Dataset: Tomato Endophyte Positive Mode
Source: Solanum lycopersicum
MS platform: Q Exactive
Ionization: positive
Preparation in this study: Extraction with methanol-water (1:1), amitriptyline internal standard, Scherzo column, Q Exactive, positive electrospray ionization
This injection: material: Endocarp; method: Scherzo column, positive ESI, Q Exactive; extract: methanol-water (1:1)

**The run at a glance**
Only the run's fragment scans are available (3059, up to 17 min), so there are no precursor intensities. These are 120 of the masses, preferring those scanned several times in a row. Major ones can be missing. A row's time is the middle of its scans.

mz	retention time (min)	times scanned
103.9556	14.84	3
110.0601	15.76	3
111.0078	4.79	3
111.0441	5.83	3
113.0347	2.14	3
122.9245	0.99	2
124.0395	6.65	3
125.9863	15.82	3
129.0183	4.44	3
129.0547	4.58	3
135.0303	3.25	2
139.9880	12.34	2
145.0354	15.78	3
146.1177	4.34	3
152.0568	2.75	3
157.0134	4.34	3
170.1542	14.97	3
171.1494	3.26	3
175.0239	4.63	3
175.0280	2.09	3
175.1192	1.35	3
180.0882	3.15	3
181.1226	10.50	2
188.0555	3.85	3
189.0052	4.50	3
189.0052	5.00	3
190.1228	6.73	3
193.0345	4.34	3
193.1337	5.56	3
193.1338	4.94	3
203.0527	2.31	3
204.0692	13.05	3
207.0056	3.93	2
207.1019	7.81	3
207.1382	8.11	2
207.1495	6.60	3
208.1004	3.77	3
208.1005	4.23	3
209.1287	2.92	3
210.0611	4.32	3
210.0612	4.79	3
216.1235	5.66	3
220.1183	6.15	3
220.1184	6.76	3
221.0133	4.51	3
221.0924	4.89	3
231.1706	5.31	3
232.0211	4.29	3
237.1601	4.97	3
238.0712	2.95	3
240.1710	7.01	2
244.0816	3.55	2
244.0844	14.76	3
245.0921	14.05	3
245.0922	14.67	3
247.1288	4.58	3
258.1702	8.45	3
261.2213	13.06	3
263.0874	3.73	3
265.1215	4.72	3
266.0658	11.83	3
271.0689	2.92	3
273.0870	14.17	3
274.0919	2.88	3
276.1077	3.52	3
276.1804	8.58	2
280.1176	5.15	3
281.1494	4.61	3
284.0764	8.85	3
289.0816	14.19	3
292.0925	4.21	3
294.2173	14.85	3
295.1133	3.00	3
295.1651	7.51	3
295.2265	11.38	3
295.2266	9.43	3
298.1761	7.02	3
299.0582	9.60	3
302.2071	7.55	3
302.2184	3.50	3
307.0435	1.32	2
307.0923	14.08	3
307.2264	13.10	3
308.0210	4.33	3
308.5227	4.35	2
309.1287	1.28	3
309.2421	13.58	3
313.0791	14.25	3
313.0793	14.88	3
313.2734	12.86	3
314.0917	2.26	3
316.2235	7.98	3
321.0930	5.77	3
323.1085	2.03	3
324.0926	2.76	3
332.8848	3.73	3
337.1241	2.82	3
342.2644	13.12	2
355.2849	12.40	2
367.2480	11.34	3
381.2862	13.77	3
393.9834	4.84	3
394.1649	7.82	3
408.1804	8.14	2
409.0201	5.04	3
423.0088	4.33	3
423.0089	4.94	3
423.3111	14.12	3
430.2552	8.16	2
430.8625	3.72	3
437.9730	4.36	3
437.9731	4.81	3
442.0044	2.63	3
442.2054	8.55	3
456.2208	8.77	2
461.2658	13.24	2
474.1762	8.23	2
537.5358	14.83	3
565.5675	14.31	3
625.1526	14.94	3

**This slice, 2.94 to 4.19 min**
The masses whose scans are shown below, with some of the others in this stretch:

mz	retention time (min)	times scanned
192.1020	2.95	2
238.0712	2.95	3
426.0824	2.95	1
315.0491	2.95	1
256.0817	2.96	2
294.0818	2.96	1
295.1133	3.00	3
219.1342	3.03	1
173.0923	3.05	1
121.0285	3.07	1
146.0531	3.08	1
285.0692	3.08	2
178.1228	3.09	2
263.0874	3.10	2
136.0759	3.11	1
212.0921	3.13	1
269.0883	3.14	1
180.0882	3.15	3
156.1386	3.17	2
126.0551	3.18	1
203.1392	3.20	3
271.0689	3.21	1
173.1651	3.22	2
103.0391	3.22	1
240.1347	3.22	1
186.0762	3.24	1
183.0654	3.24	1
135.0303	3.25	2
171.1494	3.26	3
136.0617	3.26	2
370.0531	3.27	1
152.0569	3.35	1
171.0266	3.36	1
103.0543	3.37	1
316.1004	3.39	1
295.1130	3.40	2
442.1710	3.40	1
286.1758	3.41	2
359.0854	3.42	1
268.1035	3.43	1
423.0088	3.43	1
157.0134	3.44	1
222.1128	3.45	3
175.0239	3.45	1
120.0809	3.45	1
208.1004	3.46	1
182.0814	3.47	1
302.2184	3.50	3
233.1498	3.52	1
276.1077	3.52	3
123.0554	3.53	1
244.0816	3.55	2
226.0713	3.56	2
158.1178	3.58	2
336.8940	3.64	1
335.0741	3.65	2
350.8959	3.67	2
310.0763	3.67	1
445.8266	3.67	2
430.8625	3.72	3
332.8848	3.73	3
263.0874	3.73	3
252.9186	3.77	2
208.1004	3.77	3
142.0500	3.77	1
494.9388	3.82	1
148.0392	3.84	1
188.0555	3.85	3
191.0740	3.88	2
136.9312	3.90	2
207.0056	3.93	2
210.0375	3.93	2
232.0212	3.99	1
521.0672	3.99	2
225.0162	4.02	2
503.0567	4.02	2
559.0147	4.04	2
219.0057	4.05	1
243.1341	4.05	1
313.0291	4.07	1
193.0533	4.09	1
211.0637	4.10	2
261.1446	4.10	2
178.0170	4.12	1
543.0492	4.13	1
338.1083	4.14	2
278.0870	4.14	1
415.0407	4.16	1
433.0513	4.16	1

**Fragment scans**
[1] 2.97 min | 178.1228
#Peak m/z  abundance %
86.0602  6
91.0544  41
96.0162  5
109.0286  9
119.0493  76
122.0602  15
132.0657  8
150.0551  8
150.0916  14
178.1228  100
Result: Composition C11H16NO+; not identified further.
Peak assignments:
  m/z 178.1228 precursor
  m/z 150.0916 C9H12NO+
  m/z 122.0602 C7H8NO+
  m/z 119.0493 C8H7O+
  m/z 91.0544 C7H7+
  m/z 86.0602 C4H8NO+

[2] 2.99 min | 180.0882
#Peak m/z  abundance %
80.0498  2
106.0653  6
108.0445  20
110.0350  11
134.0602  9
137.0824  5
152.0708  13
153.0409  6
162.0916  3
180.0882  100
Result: [M+H]+ of C7H9N5O; a weak lead is CN(C)c1nc2nc[nH]c2c(=O)[nH]1 or something close to it.

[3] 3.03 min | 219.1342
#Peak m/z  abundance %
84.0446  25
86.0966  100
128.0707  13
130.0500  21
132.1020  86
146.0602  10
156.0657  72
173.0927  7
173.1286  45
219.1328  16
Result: Ion C9H19N2O4+, likely [M+H]+ of C9H18N2O4; structure open. Likely class: Carboxylic acids and derivatives.
Peak assignments:
  m/z 219.1328 precursor
  m/z 173.1286 C8H17N2O2+
  m/z 173.0927 C7H13N2O3+
  m/z 156.0657 C7H10NO3+
  m/z 132.1020 C6H14NO2+
  m/z 130.0500 C5H8NO3+
  m/z 128.0707 C6H10NO2+
  m/z 86.0966 C5H12N+
  m/z 84.0446 C4H6NO+

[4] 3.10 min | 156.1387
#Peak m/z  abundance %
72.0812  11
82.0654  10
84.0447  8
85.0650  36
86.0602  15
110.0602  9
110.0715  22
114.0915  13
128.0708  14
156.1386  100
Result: Tentative composition C9H18NO+.
Peak assignments:
  m/z 156.1386 precursor
  m/z 114.0915 C6H12NO+
  m/z 86.0602 C4H8NO+
  m/z 85.0650 C5H9O+
  m/z 84.0447 C4H6NO+
  m/z 82.0654 C5H8N+
  m/z 72.0812 C4H10N+

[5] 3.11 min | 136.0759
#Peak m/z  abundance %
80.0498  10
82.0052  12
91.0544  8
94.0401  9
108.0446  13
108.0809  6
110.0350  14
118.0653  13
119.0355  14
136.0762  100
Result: Composition C8H10NO+; not identified further.
Peak assignments:
  m/z 136.0762 precursor
  m/z 118.0653 C8H8N+
  m/z 108.0809 C7H10N+
  m/z 108.0446 C6H6NO+
  m/z 91.0544 C7H7+
  m/z 80.0498 C5H6N+

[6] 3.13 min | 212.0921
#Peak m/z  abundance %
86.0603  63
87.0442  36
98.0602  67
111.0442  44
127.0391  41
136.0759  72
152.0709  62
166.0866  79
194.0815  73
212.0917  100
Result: Composition C10H14NO4+; not identified further.
Peak assignments:
  m/z 212.0917 precursor
  m/z 194.0815 C10H12NO3+
  m/z 166.0866 C9H12NO2+
  m/z 152.0709 C8H10NO2+
  m/z 136.0759 C8H10NO+
  m/z 127.0391 C6H7O3+
  m/z 111.0442 C6H7O2+
  m/z 98.0602 C5H8NO+
  m/z 87.0442 C4H7O2+
  m/z 86.0603 C4H8NO+

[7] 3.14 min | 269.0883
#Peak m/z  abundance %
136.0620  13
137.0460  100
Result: Likely Inosine, O=c1nc[nH]c2c1ncn2C1OC(CO)C(O)C1O (C10H12N4O5, [M+H]+). Likely class: Purine nucleosides.
Peak assignments:
  m/z 137.0460 C5H5N4O+ from *n1cnc2c(=O)nc[nH]c21
Structure candidates for C10H12N4O5 [M+H]+, most likely first:
  Inosine, O=c1nc[nH]c2c1ncn2C1OC(CO)C(O)C1O, p=0.78
  not listed, p=0.22

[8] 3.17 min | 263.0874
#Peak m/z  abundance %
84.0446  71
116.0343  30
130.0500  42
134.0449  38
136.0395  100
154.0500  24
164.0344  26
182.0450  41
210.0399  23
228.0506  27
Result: Ion C9H15N2O7+, likely [M+H]+ of C9H14N2O7; structure open. Likely class: Carboxylic acids and derivatives.
Peak assignments:
  m/z 228.0506 C9H10NO6+
  m/z 210.0399 C9H8NO5+
  m/z 182.0450 C8H8NO4+
  m/z 164.0344 C8H6NO3+
  m/z 154.0500 C7H8NO3+
  m/z 136.0395 C7H6NO2+
  m/z 134.0449 C4H8NO4+
  m/z 130.0500 C5H8NO3+
  m/z 116.0343 C4H6NO3+
  m/z 84.0446 C4H6NO+
Structure candidates for C9H14N2O7 [M+H]+, most likely first:
  NC(=O)CCC(NC(=O)C(O)CC(=O)O)C(=O)O (in silico), p=0.16
  NC(CCC(=O)O)C(=O)NC(CC(=O)O)C(=O)O, p=0.07
  not listed, p=0.77

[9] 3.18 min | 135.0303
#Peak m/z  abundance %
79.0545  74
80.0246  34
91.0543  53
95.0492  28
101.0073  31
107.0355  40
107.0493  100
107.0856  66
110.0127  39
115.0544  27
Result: Composition C5H3N4O+; not identified further. This scan alone may not settle the call. Some main peaks are unassigned, so the spectrum may be mixed.

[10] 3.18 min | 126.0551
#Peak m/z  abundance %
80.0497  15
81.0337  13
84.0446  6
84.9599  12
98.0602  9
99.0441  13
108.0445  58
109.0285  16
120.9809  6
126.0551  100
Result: Composition C6H8NO2+; not identified further. Likely class: Phenols.
Peak assignments:
  m/z 126.0551 precursor
  m/z 109.0285 C6H5O2+
  m/z 108.0445 C6H6NO+
  m/z 99.0441 C5H7O2+
  m/z 98.0602 C5H8NO+
  m/z 84.0446 C4H6NO+
  m/z 81.0337 C5H5O+
  m/z 80.0497 C5H6N+

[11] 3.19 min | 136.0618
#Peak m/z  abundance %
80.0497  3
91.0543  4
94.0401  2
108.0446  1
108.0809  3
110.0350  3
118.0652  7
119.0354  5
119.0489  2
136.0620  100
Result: Composition C5H6N5+; not identified further.

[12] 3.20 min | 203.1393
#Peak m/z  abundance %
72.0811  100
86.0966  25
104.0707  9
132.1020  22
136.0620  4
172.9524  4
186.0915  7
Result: Ion C9H19N2O3+, likely [M+H]+ of C9H18N2O3; structure open. Likely class: Carboxylic acids and derivatives.
Peak assignments:
  m/z 132.1020 C6H14NO2+
  m/z 104.0707 C4H10NO2+
  m/z 86.0966 C5H12N+
  m/z 72.0811 C4H10N+

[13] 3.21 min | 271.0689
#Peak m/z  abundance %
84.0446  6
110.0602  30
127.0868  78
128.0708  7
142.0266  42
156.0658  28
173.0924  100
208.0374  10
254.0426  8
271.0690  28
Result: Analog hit: a known compound | O=C(O)CCC(NCCOP(=O)(O)O)C(=O)O | [M+H]+ | delta -0.9840 | +HN -O. Likely C7H15N2O7P, observed as [M+H]+. The link is tentative.
Peak assignments:
  m/z 271.0690 precursor
  m/z 254.0426 C7H13NO7P+
  m/z 173.0924 C7H13N2O3+
  m/z 128.0708 C6H10NO2+
  m/z 127.0868 C6H11N2O+
  m/z 110.0602 C6H8NO+
  m/z 84.0446 C4H6NO+

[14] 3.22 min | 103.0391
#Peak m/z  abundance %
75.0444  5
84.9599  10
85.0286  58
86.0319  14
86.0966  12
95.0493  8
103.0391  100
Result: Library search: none. No confident formula. Precursor loses H2O to 85.0286. Low-mass fragments fit 85.0286 C4H5O2+, 75.0444 C3H7O2+.

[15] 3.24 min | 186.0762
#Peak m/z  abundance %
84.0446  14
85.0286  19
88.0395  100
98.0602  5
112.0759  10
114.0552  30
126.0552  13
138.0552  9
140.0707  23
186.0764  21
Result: Composition C8H12NO4+; not identified further.
Peak assignments:
  m/z 186.0764 precursor
  m/z 140.0707 C7H10NO2+
  m/z 138.0552 C7H8NO2+
  m/z 126.0552 C6H8NO2+
  m/z 114.0552 C5H8NO2+
  m/z 112.0759 C6H10NO+
  m/z 98.0602 C5H8NO+
  m/z 88.0395 C3H6NO2+
  m/z 85.0286 C4H5O2+
  m/z 84.0446 C4H6NO+

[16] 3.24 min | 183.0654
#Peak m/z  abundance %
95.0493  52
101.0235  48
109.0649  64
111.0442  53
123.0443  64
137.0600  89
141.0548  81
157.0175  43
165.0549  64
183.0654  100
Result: Ion C9H11O4+, likely [M+H]+ of C9H10O4; structure open.
Peak assignments:
  m/z 183.0654 precursor
  m/z 165.0549 C9H9O3+
  m/z 141.0548 C7H9O3+
  m/z 137.0600 C8H9O2+
  m/z 123.0443 C7H7O2+
  m/z 111.0442 C6H7O2+
  m/z 109.0649 C7H9O+
  m/z 101.0235 C4H5O3+
  m/z 95.0493 C6H7O+
Structure candidates for C9H10O4 [M+H]+, most likely first:
  Hydroxyphenyllactic acid, O=C(O)C(O)Cc1ccc(O)cc1, p=0.15
  not listed, p=0.85

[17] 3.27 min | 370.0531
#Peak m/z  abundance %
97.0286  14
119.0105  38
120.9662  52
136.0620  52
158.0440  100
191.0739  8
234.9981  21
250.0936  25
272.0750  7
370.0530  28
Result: Neutral formula C10H14N5O7P ([M+Na]+); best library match adenosine 5'-monophosphate, SMILES Nc1ncnc2c1ncn2C1OC(COP(=O)(O)O)C(O)C1O. (Purine nucleotides).
Peak assignments:
  m/z 370.0530 precursor
  m/z 136.0620 C5H6N5+ protonated adenine
  m/z 119.0105 C5H4NaO2+
  m/z 97.0286 C5H5O2+

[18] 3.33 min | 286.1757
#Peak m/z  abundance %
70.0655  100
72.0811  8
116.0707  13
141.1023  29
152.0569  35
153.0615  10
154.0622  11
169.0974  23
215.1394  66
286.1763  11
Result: [M+H]+ of C13H23N3O4; a weak lead is Ala-Pro-Val, CC(N)C(=O)N1CCCC1C(=O)NC(C(=O)O)C(C)C or something close to it.
Peak assignments:
  m/z 286.1763 precursor
  m/z 215.1394 C10H19N2O3+
  m/z 169.0974 C8H13N2O2+
  m/z 141.1023 C7H13N2O+
  m/z 116.0707 C5H10NO2+
  m/z 72.0811 C4H10N+
  m/z 70.0655 C4H8N+

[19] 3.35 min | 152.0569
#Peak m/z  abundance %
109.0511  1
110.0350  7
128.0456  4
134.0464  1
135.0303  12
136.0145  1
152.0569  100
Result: [M+H]+, C5H5N5O, Nc1nc(=O)c2[nH]cnc2[nH]1, guanine [level 2]. (Organoheterocyclic compounds / Imidazopyrimidines).
Peak assignments:
  m/z 152.0569 precursor
  m/z 135.0303 C5H3N4O+
  m/z 134.0464 C5H4N5+
  m/z 110.0350 C4H4N3O+
  m/z 109.0511 C4H5N4+

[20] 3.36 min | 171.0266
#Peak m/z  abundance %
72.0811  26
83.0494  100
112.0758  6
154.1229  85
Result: Tentative composition C5H8NaO5+.

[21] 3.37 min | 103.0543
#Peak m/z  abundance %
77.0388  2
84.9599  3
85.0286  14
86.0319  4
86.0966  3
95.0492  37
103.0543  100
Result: Tentative composition C8H7+. This scan alone may not settle the call.

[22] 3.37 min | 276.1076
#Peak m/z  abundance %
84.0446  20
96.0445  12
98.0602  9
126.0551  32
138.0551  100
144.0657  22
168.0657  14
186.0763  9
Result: Composition C11H18NO7+; not identified further. Likely class: Organooxygen compounds.
Peak assignments:
  m/z 186.0763 C8H12NO4+
  m/z 168.0657 C8H10NO3+
  m/z 144.0657 C6H10NO3+
  m/z 138.0551 C7H8NO2+
  m/z 126.0551 C6H8NO2+
  m/z 98.0602 C5H8NO+
  m/z 96.0445 C5H6NO+
  m/z 84.0446 C4H6NO+

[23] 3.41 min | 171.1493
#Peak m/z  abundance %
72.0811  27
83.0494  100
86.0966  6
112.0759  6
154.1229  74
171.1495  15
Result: Ion C9H19N2O+, likely [M+H]+ of C9H18N2O; structure open.
Peak assignments:
  m/z 171.1495 precursor
  m/z 154.1229 C9H16NO+
  m/z 112.0759 C6H10NO+
  m/z 86.0966 C5H12N+
  m/z 83.0494 C5H7O+
  m/z 72.0811 C4H10N+
Structure candidates for C9H18N2O [M+H]+, most likely first:
  N-(4-aminobutyl)-3-methylbut-2-enamide, CC(C)=CC(=O)NCCCCN, p=0.36
  N-(4-aminobutyl)-2-methylbut-2-enamide, CC=C(C)C(=O)NCCCCN, p=0.12
  not listed, p=0.52

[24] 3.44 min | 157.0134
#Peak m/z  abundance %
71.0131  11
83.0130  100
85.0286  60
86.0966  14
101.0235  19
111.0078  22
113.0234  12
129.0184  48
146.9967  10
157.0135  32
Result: Level 4: C6H5O5+.
Peak assignments:
  m/z 157.0135 precursor
  m/z 129.0184 C5H5O4+
  m/z 113.0234 C5H5O3+
  m/z 111.0078 C5H3O3+
  m/z 101.0235 C4H5O3+
  m/z 85.0286 C4H5O2+
  m/z 83.0130 C4H3O2+
  m/z 71.0131 C3H3O2+

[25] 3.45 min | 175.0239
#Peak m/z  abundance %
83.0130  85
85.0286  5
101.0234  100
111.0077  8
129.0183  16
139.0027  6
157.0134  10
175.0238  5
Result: Composition C6H7O6+; not identified further.
Peak assignments:
  m/z 175.0238 precursor
  m/z 157.0134 C6H5O5+
  m/z 129.0183 C5H5O4+
  m/z 111.0077 C5H3O3+
  m/z 101.0234 C4H5O3+
  m/z 85.0286 C4H5O2+
  m/z 83.0130 C4H3O2+

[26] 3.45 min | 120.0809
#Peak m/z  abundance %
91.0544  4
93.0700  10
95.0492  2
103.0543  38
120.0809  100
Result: Composition C8H10N+; not identified further.
Peak assignments:
  m/z 120.0809 precursor
  m/z 103.0543 C8H7+
  m/z 93.0700 C7H9+
  m/z 91.0544 C7H7+

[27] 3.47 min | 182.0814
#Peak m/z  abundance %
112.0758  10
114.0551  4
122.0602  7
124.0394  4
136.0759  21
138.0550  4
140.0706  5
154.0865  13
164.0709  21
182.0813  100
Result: Composition C9H12NO3+; not identified further.
Peak assignments:
  m/z 182.0813 precursor
  m/z 164.0709 C9H10NO2+
  m/z 154.0865 C8H12NO2+
  m/z 140.0706 C7H10NO2+
  m/z 138.0550 C7H8NO2+
  m/z 136.0759 C8H10NO+
  m/z 124.0394 C6H6NO2+
  m/z 122.0602 C7H8NO+
  m/z 114.0551 C5H8NO2+
  m/z 112.0758 C6H10NO+

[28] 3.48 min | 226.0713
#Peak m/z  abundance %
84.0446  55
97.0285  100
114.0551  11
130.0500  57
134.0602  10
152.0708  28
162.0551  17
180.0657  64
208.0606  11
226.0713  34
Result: Composition C10H12NO5+; not identified further. Likely class: Carboxylic acids and derivatives.
Peak assignments:
  m/z 226.0713 precursor
  m/z 208.0606 C10H10NO4+
  m/z 180.0657 C9H10NO3+
  m/z 162.0551 C9H8NO2+
  m/z 152.0708 C8H10NO2+
  m/z 134.0602 C8H8NO+
  m/z 130.0500 C5H8NO3+
  m/z 114.0551 C5H8NO2+
  m/z 97.0285 C5H5O2+
  m/z 84.0446 C4H6NO+

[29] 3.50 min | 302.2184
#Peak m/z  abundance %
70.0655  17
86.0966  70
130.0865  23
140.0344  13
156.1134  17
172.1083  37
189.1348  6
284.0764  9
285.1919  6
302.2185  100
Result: Ion C13H28N5O3+, likely [M+H]+ of C13H27N5O3; structure open. Likely class: Carboxylic acids and derivatives.
Peak assignments:
  m/z 302.2185 precursor
  m/z 285.1919 C13H25N4O3+
  m/z 189.1348 C7H17N4O2+
  m/z 172.1083 C7H14N3O2+
  m/z 156.1134 C7H14N3O+
  m/z 140.0344 C6H6NO3+
  m/z 130.0865 C6H12NO2+
  m/z 86.0966 C5H12N+
  m/z 70.0655 C4H8N+

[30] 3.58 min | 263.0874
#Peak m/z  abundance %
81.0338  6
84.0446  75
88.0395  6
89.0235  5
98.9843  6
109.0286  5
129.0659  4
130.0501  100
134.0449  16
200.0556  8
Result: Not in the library, but it fragments like .gamma.-Glutamyl-L-glutamic Acid (NC(CCC(=O)NC(CCC(=O)O)C(=O)O)C(=O)O) offset by -14.0157 = -CH2. Ion C9H15N2O7+, neutral C9H14N2O7. The formula is firmer than the structure.
Peak assignments:
  m/z 200.0556 C8H10NO5+
  m/z 134.0449 C4H8NO4+
  m/z 130.0501 C5H8NO3+
  m/z 109.0286 C6H5O2+
  m/z 88.0395 C3H6NO2+
  m/z 84.0446 C4H6NO+

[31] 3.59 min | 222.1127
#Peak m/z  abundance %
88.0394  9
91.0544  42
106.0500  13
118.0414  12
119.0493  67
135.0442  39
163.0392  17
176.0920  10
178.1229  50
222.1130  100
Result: Composition C12H16NO3+; not identified further.
Peak assignments:
  m/z 222.1130 precursor
  m/z 178.1229 C11H16NO+
  m/z 163.0392 C9H7O3+
  m/z 135.0442 C8H7O2+
  m/z 119.0493 C8H7O+
  m/z 118.0414 C8H6O+•
  m/z 106.0500 C3H8NO3+
  m/z 91.0544 C7H7+
  m/z 88.0394 C3H6NO2+

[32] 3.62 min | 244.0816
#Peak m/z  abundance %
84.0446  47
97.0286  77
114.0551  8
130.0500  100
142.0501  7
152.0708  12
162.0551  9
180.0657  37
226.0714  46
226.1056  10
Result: Ion C10H14NO6+, likely [M+H]+ of C10H13NO6; structure open. Likely class: Carboxylic acids and derivatives.
Peak assignments:
  m/z 226.0714 C10H12NO5+
  m/z 180.0657 C9H10NO3+
  m/z 162.0551 C9H8NO2+
  m/z 152.0708 C8H10NO2+
  m/z 142.0501 C6H8NO3+
  m/z 130.0500 C5H8NO3+
  m/z 114.0551 C5H8NO2+
  m/z 97.0286 C5H5O2+
  m/z 84.0446 C4H6NO+

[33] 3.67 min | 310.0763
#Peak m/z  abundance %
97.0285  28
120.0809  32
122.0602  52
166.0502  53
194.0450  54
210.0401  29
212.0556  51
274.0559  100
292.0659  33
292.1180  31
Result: Tentative composition C10H16NO10+.
Peak assignments:
  m/z 292.0659 C10H14NO9+
  m/z 274.0559 C10H12NO8+
  m/z 212.0556 C9H10NO5+
  m/z 210.0401 C9H8NO5+
  m/z 194.0450 C9H8NO4+
  m/z 166.0502 C8H8NO3+
  m/z 122.0602 C7H8NO+
  m/z 120.0809 C8H10N+
  m/z 97.0285 C5H5O2+
Structure candidates for C10H15NO10 [M+H]+, most likely first:
  O=C(O)CC(NC(=O)C1OC(O)C(O)C(O)C1O)C(=O)O (in silico), p=0.15
  not listed, p=0.85

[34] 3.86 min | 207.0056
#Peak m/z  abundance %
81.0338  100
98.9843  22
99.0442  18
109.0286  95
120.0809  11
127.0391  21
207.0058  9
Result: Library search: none. Formula candidates: C6H8O6P+, score 0.61; C8H8KO4+, score 0.19. The first would be C6H7O6P as [M+H]+. Assuming C6H8O6P+: assigned ions: 127.0391 C6H7O3+, 109.0286 C6H5O2+, 99.0442 C5H7O2+, 98.9843 H4O4P+, 81.0338 C5H5O+. Precursor loses HPO3 to 127.0391, H3PO4 to 109.0286.

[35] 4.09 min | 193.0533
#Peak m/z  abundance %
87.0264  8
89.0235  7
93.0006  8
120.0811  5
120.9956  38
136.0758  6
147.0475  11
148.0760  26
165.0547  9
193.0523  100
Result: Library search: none. No confident formula. Precursor loses CH2O2 to 147.0475. Low-mass fragments fit 89.0235 C3H5O3+.

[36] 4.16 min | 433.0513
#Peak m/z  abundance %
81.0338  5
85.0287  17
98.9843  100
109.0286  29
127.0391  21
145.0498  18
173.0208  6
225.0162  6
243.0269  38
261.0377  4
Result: Tentative composition C9H23O15P2+. Another ion of the same compound would help confirm this.
Peak assignments:
  m/z 261.0377 C6H14O9P+
  m/z 243.0269 C6H12O8P+
  m/z 225.0162 C6H10O7P+
  m/z 173.0208 C3H10O6P+
  m/z 145.0498 C6H9O4+
  m/z 127.0391 C6H7O3+
  m/z 109.0286 C6H5O2+
  m/z 98.9843 H4O4P+
  m/z 85.0287 C4H5O2+
  m/z 81.0338 C5H5O+

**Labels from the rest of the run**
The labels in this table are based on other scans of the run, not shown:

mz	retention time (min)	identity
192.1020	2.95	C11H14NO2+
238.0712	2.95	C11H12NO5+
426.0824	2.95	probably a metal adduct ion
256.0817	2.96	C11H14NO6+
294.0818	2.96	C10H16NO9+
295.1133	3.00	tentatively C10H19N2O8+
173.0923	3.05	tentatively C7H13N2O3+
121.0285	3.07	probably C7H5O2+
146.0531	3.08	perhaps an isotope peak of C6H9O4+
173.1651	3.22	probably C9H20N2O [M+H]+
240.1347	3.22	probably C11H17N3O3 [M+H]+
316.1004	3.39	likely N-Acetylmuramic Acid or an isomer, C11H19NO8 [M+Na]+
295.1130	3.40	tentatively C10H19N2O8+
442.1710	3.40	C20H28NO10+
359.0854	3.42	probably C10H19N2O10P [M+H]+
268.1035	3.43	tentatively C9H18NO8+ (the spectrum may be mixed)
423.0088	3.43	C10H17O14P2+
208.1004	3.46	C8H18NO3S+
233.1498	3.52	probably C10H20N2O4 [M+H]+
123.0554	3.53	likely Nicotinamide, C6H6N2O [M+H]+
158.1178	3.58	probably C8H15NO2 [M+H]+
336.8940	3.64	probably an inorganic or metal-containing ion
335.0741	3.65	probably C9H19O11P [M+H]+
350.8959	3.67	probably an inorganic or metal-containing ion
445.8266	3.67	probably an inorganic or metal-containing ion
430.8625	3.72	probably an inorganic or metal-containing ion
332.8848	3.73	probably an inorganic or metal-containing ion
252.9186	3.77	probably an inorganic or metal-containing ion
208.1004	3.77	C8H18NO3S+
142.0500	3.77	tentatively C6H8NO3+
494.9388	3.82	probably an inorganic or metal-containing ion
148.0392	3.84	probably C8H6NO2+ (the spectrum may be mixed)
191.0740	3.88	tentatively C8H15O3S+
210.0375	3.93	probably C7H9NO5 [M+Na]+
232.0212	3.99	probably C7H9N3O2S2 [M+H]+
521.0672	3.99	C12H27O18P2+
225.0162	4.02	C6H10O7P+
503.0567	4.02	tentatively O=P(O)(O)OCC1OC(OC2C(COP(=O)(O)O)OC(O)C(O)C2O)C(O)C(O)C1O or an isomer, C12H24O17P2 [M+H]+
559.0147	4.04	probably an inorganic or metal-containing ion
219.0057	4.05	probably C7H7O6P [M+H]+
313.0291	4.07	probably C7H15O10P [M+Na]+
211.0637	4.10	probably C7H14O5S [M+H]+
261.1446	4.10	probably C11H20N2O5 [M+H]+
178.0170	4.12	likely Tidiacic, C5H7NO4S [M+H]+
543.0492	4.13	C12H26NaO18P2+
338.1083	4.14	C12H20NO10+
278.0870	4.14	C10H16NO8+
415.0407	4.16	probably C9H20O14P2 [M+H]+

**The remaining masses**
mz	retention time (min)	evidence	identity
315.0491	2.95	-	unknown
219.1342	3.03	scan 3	probably C9H18N2O4 [M+H]+
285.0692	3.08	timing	probably [M+Na]+ of the molecule that gives 263.0874 (C9H14N2O7)
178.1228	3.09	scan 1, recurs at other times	C11H16NO+ (perhaps background, or a peak's tail)
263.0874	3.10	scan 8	probably C9H14N2O7 [M+H]+
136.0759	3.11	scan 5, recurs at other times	C8H10NO+ (perhaps background, or a peak's tail)
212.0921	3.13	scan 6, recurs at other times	C10H14NO4+ (perhaps background, or a peak's tail)
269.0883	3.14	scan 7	likely Inosine, C10H12N4O5 [M+H]+
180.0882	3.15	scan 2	tentatively CN(C)c1nc2nc[nH]c2c(=O)[nH]1 or an isomer, C7H9N5O [M+H]+
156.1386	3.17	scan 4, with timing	probably [M+H-NH3]+ of the molecule that gives 173.1651 (C9H20N2O)
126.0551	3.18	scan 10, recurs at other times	C6H8NO2+ (perhaps background, or a peak's tail)
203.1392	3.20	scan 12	probably C9H18N2O3 [M+H]+
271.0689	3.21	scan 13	probably C7H15N2O7P [M+H]+
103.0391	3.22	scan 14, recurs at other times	unknown (perhaps background, or a peak's tail)
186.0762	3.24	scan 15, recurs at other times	C8H12NO4+ (perhaps background, or a peak's tail)
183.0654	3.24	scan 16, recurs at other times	probably C9H10O4 [M+H]+ (perhaps background, or a peak's tail)
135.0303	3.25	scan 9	probably C5H3N4O+ (the spectrum may be mixed)
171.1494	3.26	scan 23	probably C9H18N2O [M+H]+
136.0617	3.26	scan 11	probably C5H6N5+
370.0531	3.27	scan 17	putatively adenosine 5'-monophosphate, C10H14N5O7P [M+Na]+
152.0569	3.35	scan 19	putatively guanine, C5H5N5O [M+H]+
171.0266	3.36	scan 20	tentatively C5H8NaO5+
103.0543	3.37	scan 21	tentatively C8H7+
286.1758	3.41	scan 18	tentatively Ala-Pro-Val or an isomer, C13H23N3O4 [M+H]+
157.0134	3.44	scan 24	C6H5O5+
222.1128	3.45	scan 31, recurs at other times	C12H16NO3+ (perhaps background, or a peak's tail)
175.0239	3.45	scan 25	C6H7O6+
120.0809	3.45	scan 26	C8H10N+
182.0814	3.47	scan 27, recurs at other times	C9H12NO3+ (perhaps background, or a peak's tail)
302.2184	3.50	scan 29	probably C13H27N5O3 [M+H]+
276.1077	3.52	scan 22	C11H18NO7+
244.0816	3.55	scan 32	probably C10H13NO6 [M+H]+
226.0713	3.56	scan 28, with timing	probably [M+H-H2O]+ of the molecule that gives 244.0816 (C10H13NO6)
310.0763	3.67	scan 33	tentatively C10H16NO10+
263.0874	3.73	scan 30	C9H15N2O7+
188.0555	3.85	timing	probably [M+H]+ of the molecule that gives 210.0375 (C7H9NO5)
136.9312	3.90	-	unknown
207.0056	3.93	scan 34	unknown
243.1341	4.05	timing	probably [M+H-H2O]+ of the molecule that gives 261.1446 (C11H20N2O5)
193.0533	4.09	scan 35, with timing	probably [M+H-H2O]+ of the molecule that gives 211.0637 (C7H14O5S)
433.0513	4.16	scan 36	tentatively C9H23O15P2+

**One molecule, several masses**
- At 3.10 min, 2 masses probably come from one molecule, C9H14N2O7: 263.0874 [M+H]+ and 285.0692 [M+Na]+.
- At 3.22 min, 2 masses probably come from one molecule, C9H20N2O: 173.1651 [M+H]+ and 156.1386 [M+H-NH3]+.
- At 3.55 min, 2 masses probably come from one molecule, C10H13NO6: 244.0816 [M+H]+ and 226.0713 [M+H-H2O]+.
- At 3.93 min, 2 masses probably come from one molecule, C7H9NO5: 210.0375 [M+Na]+ and 188.0555 [M+H]+.
- At 4.10 min, 2 masses probably come from one molecule, C7H14O5S: 211.0637 [M+H]+ and 193.0533 [M+H-H2O]+.
- At 4.10 min, 2 masses probably come from one molecule, C11H20N2O5: 261.1446 [M+H]+ and 243.1341 [M+H-H2O]+.